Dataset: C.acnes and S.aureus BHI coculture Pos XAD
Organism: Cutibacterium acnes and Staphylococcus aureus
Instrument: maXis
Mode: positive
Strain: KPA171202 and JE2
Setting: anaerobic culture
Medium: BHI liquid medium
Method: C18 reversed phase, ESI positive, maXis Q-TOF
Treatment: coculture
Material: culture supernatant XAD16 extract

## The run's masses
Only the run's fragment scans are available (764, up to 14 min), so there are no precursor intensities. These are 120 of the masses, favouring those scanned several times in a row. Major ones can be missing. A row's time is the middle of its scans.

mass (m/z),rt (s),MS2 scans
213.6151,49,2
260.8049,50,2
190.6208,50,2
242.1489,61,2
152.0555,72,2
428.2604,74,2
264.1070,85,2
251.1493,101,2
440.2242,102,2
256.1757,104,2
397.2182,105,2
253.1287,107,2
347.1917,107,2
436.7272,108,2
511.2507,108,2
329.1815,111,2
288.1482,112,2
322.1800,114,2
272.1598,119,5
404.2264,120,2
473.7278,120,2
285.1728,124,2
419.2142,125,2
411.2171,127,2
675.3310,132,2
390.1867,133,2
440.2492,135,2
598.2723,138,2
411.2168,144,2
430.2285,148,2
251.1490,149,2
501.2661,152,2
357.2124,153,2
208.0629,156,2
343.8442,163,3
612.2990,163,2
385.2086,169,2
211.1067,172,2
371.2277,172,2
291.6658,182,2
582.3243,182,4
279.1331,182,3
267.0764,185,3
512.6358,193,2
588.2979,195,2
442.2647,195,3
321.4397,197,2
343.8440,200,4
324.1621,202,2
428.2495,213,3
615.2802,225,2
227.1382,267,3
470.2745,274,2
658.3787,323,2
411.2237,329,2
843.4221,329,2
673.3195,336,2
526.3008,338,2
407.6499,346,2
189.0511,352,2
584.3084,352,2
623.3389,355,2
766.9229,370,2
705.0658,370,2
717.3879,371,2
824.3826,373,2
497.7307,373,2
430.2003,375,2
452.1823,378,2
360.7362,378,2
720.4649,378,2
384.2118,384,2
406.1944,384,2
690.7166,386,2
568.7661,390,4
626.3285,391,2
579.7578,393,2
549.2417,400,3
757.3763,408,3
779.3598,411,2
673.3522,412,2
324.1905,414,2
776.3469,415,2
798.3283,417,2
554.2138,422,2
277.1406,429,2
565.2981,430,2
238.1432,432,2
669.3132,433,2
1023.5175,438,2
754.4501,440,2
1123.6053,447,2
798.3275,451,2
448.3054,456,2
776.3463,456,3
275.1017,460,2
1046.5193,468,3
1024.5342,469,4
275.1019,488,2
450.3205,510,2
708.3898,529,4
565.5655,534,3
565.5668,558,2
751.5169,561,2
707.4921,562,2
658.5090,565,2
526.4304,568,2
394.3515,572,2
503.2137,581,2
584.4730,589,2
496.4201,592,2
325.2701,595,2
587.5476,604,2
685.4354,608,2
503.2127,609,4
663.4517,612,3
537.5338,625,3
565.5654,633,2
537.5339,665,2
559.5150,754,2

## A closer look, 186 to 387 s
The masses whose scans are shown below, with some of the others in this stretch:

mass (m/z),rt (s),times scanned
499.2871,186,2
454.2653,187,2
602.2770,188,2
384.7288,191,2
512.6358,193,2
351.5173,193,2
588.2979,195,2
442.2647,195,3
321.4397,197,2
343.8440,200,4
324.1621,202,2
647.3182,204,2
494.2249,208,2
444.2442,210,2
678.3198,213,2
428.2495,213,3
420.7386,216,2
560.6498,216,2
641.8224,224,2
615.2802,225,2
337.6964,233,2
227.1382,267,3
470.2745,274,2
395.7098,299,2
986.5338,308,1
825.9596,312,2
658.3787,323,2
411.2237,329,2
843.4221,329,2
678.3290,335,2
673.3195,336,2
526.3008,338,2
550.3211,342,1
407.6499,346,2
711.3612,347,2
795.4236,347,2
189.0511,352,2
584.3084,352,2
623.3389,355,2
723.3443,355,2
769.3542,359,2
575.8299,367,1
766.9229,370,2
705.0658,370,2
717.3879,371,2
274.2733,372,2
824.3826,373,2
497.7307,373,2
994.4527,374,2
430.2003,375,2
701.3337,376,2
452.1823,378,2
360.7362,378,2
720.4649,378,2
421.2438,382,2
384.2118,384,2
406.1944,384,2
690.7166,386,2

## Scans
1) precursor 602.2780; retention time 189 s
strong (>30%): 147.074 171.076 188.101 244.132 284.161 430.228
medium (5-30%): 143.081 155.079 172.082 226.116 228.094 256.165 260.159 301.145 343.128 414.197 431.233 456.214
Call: Ion C24H40N7O11+, likely [M+H]+ of C24H39N7O11; structure open. Estimated probability 0.94.
Peak formulas, by exact mass:
284.161: C18H22NO2+
244.132: C15H18NO2+
226.116: C10H16N3O3+
188.101: C7H14N3O3+
155.079: C5H9N5O+•
147.074: C5H11N2O3+
143.081: C6H11N2O2+

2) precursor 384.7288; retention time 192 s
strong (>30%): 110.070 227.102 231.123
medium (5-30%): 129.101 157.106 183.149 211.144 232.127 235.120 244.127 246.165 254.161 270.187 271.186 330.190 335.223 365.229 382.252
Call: No confident formula. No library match.

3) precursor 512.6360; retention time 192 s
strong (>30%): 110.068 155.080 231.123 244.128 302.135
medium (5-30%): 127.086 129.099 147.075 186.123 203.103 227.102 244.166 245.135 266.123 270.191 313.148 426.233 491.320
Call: Low-mass fragments fit 147.075 C5H11N2O3+, 127.086 C6H11N2O+. No confident formula. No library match.

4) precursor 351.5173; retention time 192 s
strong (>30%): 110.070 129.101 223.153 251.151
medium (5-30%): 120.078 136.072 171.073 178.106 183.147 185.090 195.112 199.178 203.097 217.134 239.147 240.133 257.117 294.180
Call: Low-mass fragments fit 110.070 C5H8N3+. Possible markers: 110.070 (histidine immonium). No confident formula. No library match.

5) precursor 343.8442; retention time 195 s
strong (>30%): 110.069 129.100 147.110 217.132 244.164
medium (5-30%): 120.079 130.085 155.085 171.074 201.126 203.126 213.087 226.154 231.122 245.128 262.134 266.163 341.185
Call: Low-mass fragments fit 120.079 C8H10N+. Possible markers: 120.079 (phenylalanine immonium). No confident formula. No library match.

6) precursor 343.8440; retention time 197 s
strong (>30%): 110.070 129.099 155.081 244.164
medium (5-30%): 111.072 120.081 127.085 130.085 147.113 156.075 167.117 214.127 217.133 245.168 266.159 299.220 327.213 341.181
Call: Low-mass fragments fit 120.081 C8H10N+. Possible markers: 120.081 (phenylalanine immonium). No confident formula. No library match.

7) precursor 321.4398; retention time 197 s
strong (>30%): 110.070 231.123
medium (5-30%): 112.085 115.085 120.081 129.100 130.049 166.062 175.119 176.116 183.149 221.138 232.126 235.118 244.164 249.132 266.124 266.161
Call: Low-mass fragments fit 115.085 C5H11N2O+, 110.070 C5H8N3+. Possible markers: 110.070 (histidine immonium). No confident formula. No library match.

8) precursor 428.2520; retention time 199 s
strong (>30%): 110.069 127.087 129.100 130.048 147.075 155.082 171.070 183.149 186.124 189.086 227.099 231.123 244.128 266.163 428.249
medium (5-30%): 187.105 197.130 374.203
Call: Low-mass fragments fit 147.075 C5H11N2O3+, 130.048 C5H8NO3+. No confident formula. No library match.

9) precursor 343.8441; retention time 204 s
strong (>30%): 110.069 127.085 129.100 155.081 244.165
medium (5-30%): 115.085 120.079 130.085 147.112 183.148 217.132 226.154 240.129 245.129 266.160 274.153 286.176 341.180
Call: Low-mass fragments fit 120.079 C8H10N+, 115.085 C5H11N2O+, 110.069 C5H8N3+. Possible markers: 120.079 (phenylalanine immonium), 110.069 (histidine immonium). No confident formula. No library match.

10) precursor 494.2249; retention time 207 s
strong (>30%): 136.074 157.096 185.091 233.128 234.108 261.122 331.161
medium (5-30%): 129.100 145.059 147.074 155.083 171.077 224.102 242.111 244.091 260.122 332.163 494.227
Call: [M+H]+ of C22H31N5O8; a weak lead is CC(NC(=O)CNC(=O)C(CO)NC(=O)C1CCCN1C(=O)C(N)Cc1ccc(O)cc1)C(=O)O or something close to it. Estimated probability 0.69. Class: Polypeptides.
Peak formulas, by exact mass:
261.122: C14H17N2O3+
260.122: C10H18N3O5+
244.091: C9H14N3O5+
242.111: C10H16N3O4+
233.128: C13H17N2O2+
224.102: C10H14N3O3+
185.091: C8H13N2O3+
171.077: C10H9N3+•
157.096: C7H13N2O2+
147.074: C5H11N2O3+
145.059: C5H9N2O3+
136.074: C8H10NO+
129.100: C6H13N2O+

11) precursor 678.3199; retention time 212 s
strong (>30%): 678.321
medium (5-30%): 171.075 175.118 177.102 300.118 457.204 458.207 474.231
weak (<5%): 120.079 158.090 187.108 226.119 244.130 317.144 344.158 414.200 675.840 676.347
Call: Low-mass fragments fit 120.079 C8H10N+. No confident formula. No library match.

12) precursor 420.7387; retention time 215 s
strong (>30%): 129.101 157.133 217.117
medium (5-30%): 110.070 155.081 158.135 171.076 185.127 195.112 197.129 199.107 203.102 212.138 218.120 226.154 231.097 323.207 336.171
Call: Low-mass fragments fit 157.133 C8H17N2O+, 110.070 C5H8N3+. No confident formula. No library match.

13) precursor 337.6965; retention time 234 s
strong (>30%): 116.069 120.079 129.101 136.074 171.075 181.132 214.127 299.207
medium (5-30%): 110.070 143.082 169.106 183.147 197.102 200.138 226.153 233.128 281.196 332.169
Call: Low-mass fragments fit 120.079 C8H10N+, 116.069 C5H10NO2+, 110.070 C5H8N3+. Possible markers: 120.079 (phenylalanine immonium), 110.070 (histidine immonium). No confident formula. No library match.

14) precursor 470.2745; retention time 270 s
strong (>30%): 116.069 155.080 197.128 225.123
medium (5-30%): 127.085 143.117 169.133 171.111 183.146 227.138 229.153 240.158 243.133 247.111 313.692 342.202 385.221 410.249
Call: Neutral losses: C2H4O2 to 410.249. Low-mass fragments fit 169.133 C9H17N2O+, 116.069 C5H10NO2+. No confident formula. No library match.

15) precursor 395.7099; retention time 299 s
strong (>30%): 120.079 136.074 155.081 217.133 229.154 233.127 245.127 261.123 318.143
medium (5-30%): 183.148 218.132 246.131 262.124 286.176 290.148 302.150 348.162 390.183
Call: Low-mass fragments fit 120.079 C8H10N+. Possible markers: 120.079 (phenylalanine immonium). No confident formula. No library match.

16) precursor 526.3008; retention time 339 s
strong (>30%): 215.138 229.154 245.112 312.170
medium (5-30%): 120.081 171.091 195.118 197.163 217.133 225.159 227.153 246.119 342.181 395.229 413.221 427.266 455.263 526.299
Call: No confident formula. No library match.

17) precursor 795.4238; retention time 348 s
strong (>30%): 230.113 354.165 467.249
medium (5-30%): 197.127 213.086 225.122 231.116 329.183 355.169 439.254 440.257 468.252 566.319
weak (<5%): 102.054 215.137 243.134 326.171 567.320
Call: Ion C36H59N8O12+, likely [M+H]+ of C36H58N8O12; structure open. Estimated probability 0.79.
Peak formulas, by exact mass:
566.319: C32H44N3O6+
329.183: C19H25N2O3+
225.122: C11H17N2O3+
197.127: C10H17N2O2+
Structure candidates for C36H58N8O12 [M+H]+, most likely first:
CCC(C)C(NC(=O)C(CCC(=O)O)NC(=O)C(CC(C)C)NC(=O)C1CCC(=O)N1)C(=O)NC(C(=O)N1CCCC1C(=O)NC(CC(N)=O)C(=O)O)C(C)C (in silico): 8%
CCC(C)C(NC(=O)C1CCC(=O)N1)C(=O)NC(CCC(=O)O)C(=O)NC(C(=O)NC(C(=O)N1CCCC1C(=O)NC(CC(N)=O)C(=O)O)C(C)C)C(C)CC (in silico): 3%
not listed: 89%

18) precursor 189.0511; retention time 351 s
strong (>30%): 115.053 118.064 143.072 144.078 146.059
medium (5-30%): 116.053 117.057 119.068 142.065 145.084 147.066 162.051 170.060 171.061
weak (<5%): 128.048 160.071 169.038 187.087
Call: Low-mass fragments fit 115.053 C9H7+. No confident formula. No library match.

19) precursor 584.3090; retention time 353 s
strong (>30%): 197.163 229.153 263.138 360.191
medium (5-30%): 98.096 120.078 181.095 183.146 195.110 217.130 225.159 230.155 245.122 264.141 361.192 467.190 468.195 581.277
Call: Ion formula probably C30H42N5O7+. Estimated probability 0.64.
Peak formulas, by exact mass:
468.195: C26H30NO7+ (C4H12N4 lost)
467.190: C24H27N4O6+ (C6H15NO lost)
263.138: C14H19N2O3+
245.122: C9H17N4O4+
229.153: C11H21N2O3+
225.159: C12H21N2O2+
197.163: C11H21N2O+
181.095: C9H13N2O2+
98.096: C6H12N+

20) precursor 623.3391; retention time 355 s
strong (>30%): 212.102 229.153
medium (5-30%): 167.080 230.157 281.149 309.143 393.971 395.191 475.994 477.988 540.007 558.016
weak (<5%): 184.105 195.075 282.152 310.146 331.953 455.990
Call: Ion formula probably C29H47N6O9+. Estimated probability 0.65.
Peak formulas, by exact mass:
229.153: C11H21N2O3+
212.102: C9H14N3O3+
195.075: C9H11N2O3+
167.080: C8H11N2O2+

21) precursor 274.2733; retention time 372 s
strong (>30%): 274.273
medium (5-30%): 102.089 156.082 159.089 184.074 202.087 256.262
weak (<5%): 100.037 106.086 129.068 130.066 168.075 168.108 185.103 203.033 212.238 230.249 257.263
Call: Neutral losses: H2O to 256.262. No confident formula. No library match.

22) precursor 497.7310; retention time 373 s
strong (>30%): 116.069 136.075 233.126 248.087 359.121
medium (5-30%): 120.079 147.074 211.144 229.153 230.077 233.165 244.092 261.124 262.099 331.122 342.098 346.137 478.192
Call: Low-mass fragments fit 120.079 C8H10N+, 116.069 C5H10NO2+. Possible markers: 120.079 (phenylalanine immonium). No confident formula. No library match.

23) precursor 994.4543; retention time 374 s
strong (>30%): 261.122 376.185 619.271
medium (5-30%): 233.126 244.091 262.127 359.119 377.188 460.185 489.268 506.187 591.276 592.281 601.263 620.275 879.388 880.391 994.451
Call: Ion formula probably C47H64N9O15+. Estimated probability 0.61.
Peak formulas, by exact mass:
994.451: precursor
261.122: C14H17N2O3+
233.126: C13H17N2O2+

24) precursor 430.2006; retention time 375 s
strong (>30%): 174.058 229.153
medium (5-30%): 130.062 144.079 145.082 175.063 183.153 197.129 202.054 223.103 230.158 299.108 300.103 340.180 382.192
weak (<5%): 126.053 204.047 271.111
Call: Ion C19H32N3O6S+, likely [M+H]+ of C19H31N3O6S; structure open. Estimated probability 0.71. Class: Carboxylic acids and derivatives.
Peak formulas, by exact mass:
382.192: C18H28N3O6+ (CH4S lost)
300.103: C17H18NO2S+
299.108: C18H19O2S+
271.111: C17H19OS+
229.153: C11H21N2O3+
204.047: C11H10NOS+
202.054: C11H10N2S+•
174.058: C7H12NO2S+
144.079: C10H10N+
126.053: C6H8NO2+

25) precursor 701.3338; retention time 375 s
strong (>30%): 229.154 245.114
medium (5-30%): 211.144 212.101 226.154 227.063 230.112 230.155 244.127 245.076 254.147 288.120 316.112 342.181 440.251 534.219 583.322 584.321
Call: Tentative formulas, best first: C37H48F3N4O4S+, score 0.31. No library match.

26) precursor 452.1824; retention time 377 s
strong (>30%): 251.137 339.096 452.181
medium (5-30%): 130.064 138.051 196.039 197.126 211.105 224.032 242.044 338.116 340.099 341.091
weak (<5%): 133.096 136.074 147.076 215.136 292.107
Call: Elutes with scan 24, and the two masses fit one molecule, C19H31N3O6S, as [M+H]+ there and [M+Na]+ here. So this ion is probably C19H31N3NaO6S+.
Peak formulas, by exact mass:
452.181: precursor
292.107: C12H19N3NaO2S+ (C7H12O4 lost)
215.136: C10H19N2O3+
211.105: C10H15N2O3+
197.126: C10H17N2O2+
196.039: C7H11NNaO2S+
138.051: C5H9NNaO2+
136.074: C8H10NO+
133.096: C5H13N2O2+
130.064: C9H8N+

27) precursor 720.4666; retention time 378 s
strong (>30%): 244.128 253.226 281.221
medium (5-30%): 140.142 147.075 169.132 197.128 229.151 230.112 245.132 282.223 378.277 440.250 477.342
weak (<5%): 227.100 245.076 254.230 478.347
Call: Low-mass fragments fit 147.075 C5H11N2O3+, 140.142 C9H18N+. No confident formula. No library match.

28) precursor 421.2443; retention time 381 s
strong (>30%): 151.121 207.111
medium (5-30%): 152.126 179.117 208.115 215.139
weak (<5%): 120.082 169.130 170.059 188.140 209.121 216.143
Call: Ion C21H33N4O5+, likely [M+H]+ of C21H32N4O5; structure open. Estimated probability 0.82. Class: Carboxylic acids and derivatives.
Peak formulas, by exact mass:
215.139: C13H17N3+•
207.111: C11H15N2O2+
179.117: C10H15N2O+
151.121: C9H15N2+

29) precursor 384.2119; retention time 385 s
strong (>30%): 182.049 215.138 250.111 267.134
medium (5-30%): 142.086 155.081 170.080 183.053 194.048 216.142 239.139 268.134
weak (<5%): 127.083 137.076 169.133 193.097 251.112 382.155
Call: Ion formula probably C18H30N3O6+. This scan alone may not settle the call. Estimated probability 0.81.
Peak formulas, by exact mass:
267.134: C16H17N3O+•
239.139: C15H17N3+•
215.138: C10H19N2O3+ (C8H11NO3 lost)
170.080: C8H12NO3+
169.133: C9H17N2O+
142.086: C7H12NO2+

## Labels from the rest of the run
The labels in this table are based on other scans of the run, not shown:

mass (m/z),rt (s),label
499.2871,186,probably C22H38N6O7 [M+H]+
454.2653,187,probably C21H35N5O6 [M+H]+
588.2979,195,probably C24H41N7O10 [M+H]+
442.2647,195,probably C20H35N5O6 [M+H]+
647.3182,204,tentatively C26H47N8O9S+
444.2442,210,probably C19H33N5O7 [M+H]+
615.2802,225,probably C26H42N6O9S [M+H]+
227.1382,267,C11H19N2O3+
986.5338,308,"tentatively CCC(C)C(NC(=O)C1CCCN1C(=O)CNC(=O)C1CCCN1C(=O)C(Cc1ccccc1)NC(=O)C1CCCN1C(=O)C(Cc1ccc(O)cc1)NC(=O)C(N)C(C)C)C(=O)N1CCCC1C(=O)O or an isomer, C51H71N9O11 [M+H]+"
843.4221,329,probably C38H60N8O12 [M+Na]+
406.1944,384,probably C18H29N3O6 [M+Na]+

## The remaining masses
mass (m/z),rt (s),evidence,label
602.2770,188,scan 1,probably C24H39N7O11 [M+H]+
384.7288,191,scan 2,unknown
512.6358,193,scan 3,unknown
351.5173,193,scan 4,unknown
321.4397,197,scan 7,unknown
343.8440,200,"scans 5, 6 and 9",unknown
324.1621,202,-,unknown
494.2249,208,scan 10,"tentatively CC(NC(=O)CNC(=O)C(CO)NC(=O)C1CCCN1C(=O)C(N)Cc1ccc(O)cc1)C(=O)O or an isomer, C22H31N5O8 [M+H]+"
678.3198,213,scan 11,unknown
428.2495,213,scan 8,unknown
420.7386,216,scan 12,unknown
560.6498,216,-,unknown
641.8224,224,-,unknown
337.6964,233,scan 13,unknown
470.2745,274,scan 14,unknown
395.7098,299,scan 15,unknown
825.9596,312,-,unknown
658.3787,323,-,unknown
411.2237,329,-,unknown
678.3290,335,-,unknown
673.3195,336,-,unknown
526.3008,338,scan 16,unknown
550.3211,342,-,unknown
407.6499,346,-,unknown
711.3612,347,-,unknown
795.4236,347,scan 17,probably C36H58N8O12 [M+H]+
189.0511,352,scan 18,unknown
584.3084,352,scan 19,tentatively C30H42N5O7+
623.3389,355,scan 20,tentatively C29H47N6O9+
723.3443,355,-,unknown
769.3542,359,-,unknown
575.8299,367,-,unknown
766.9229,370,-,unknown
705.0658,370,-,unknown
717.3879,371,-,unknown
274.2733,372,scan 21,unknown
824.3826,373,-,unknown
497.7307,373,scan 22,unknown
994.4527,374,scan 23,tentatively C47H64N9O15+
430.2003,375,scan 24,probably C19H31N3O6S [M+H]+
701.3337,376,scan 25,unknown
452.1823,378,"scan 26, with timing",probably [M+Na]+ of the molecule that gives 430.2003 (C19H31N3O6S)
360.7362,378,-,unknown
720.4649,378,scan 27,unknown
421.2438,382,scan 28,probably C21H32N4O5 [M+H]+
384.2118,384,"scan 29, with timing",probably [M+H]+ of the molecule that gives 406.1944 (C18H29N3O6)
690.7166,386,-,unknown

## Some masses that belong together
- At 375 s, 2 masses probably come from one molecule, C19H31N3O6S: 430.2003 [M+H]+ and 452.1823 [M+Na]+.
- At 384 s, 2 masses probably come from one molecule, C18H29N3O6: 406.1944 [M+Na]+ and 384.2118 [M+H]+.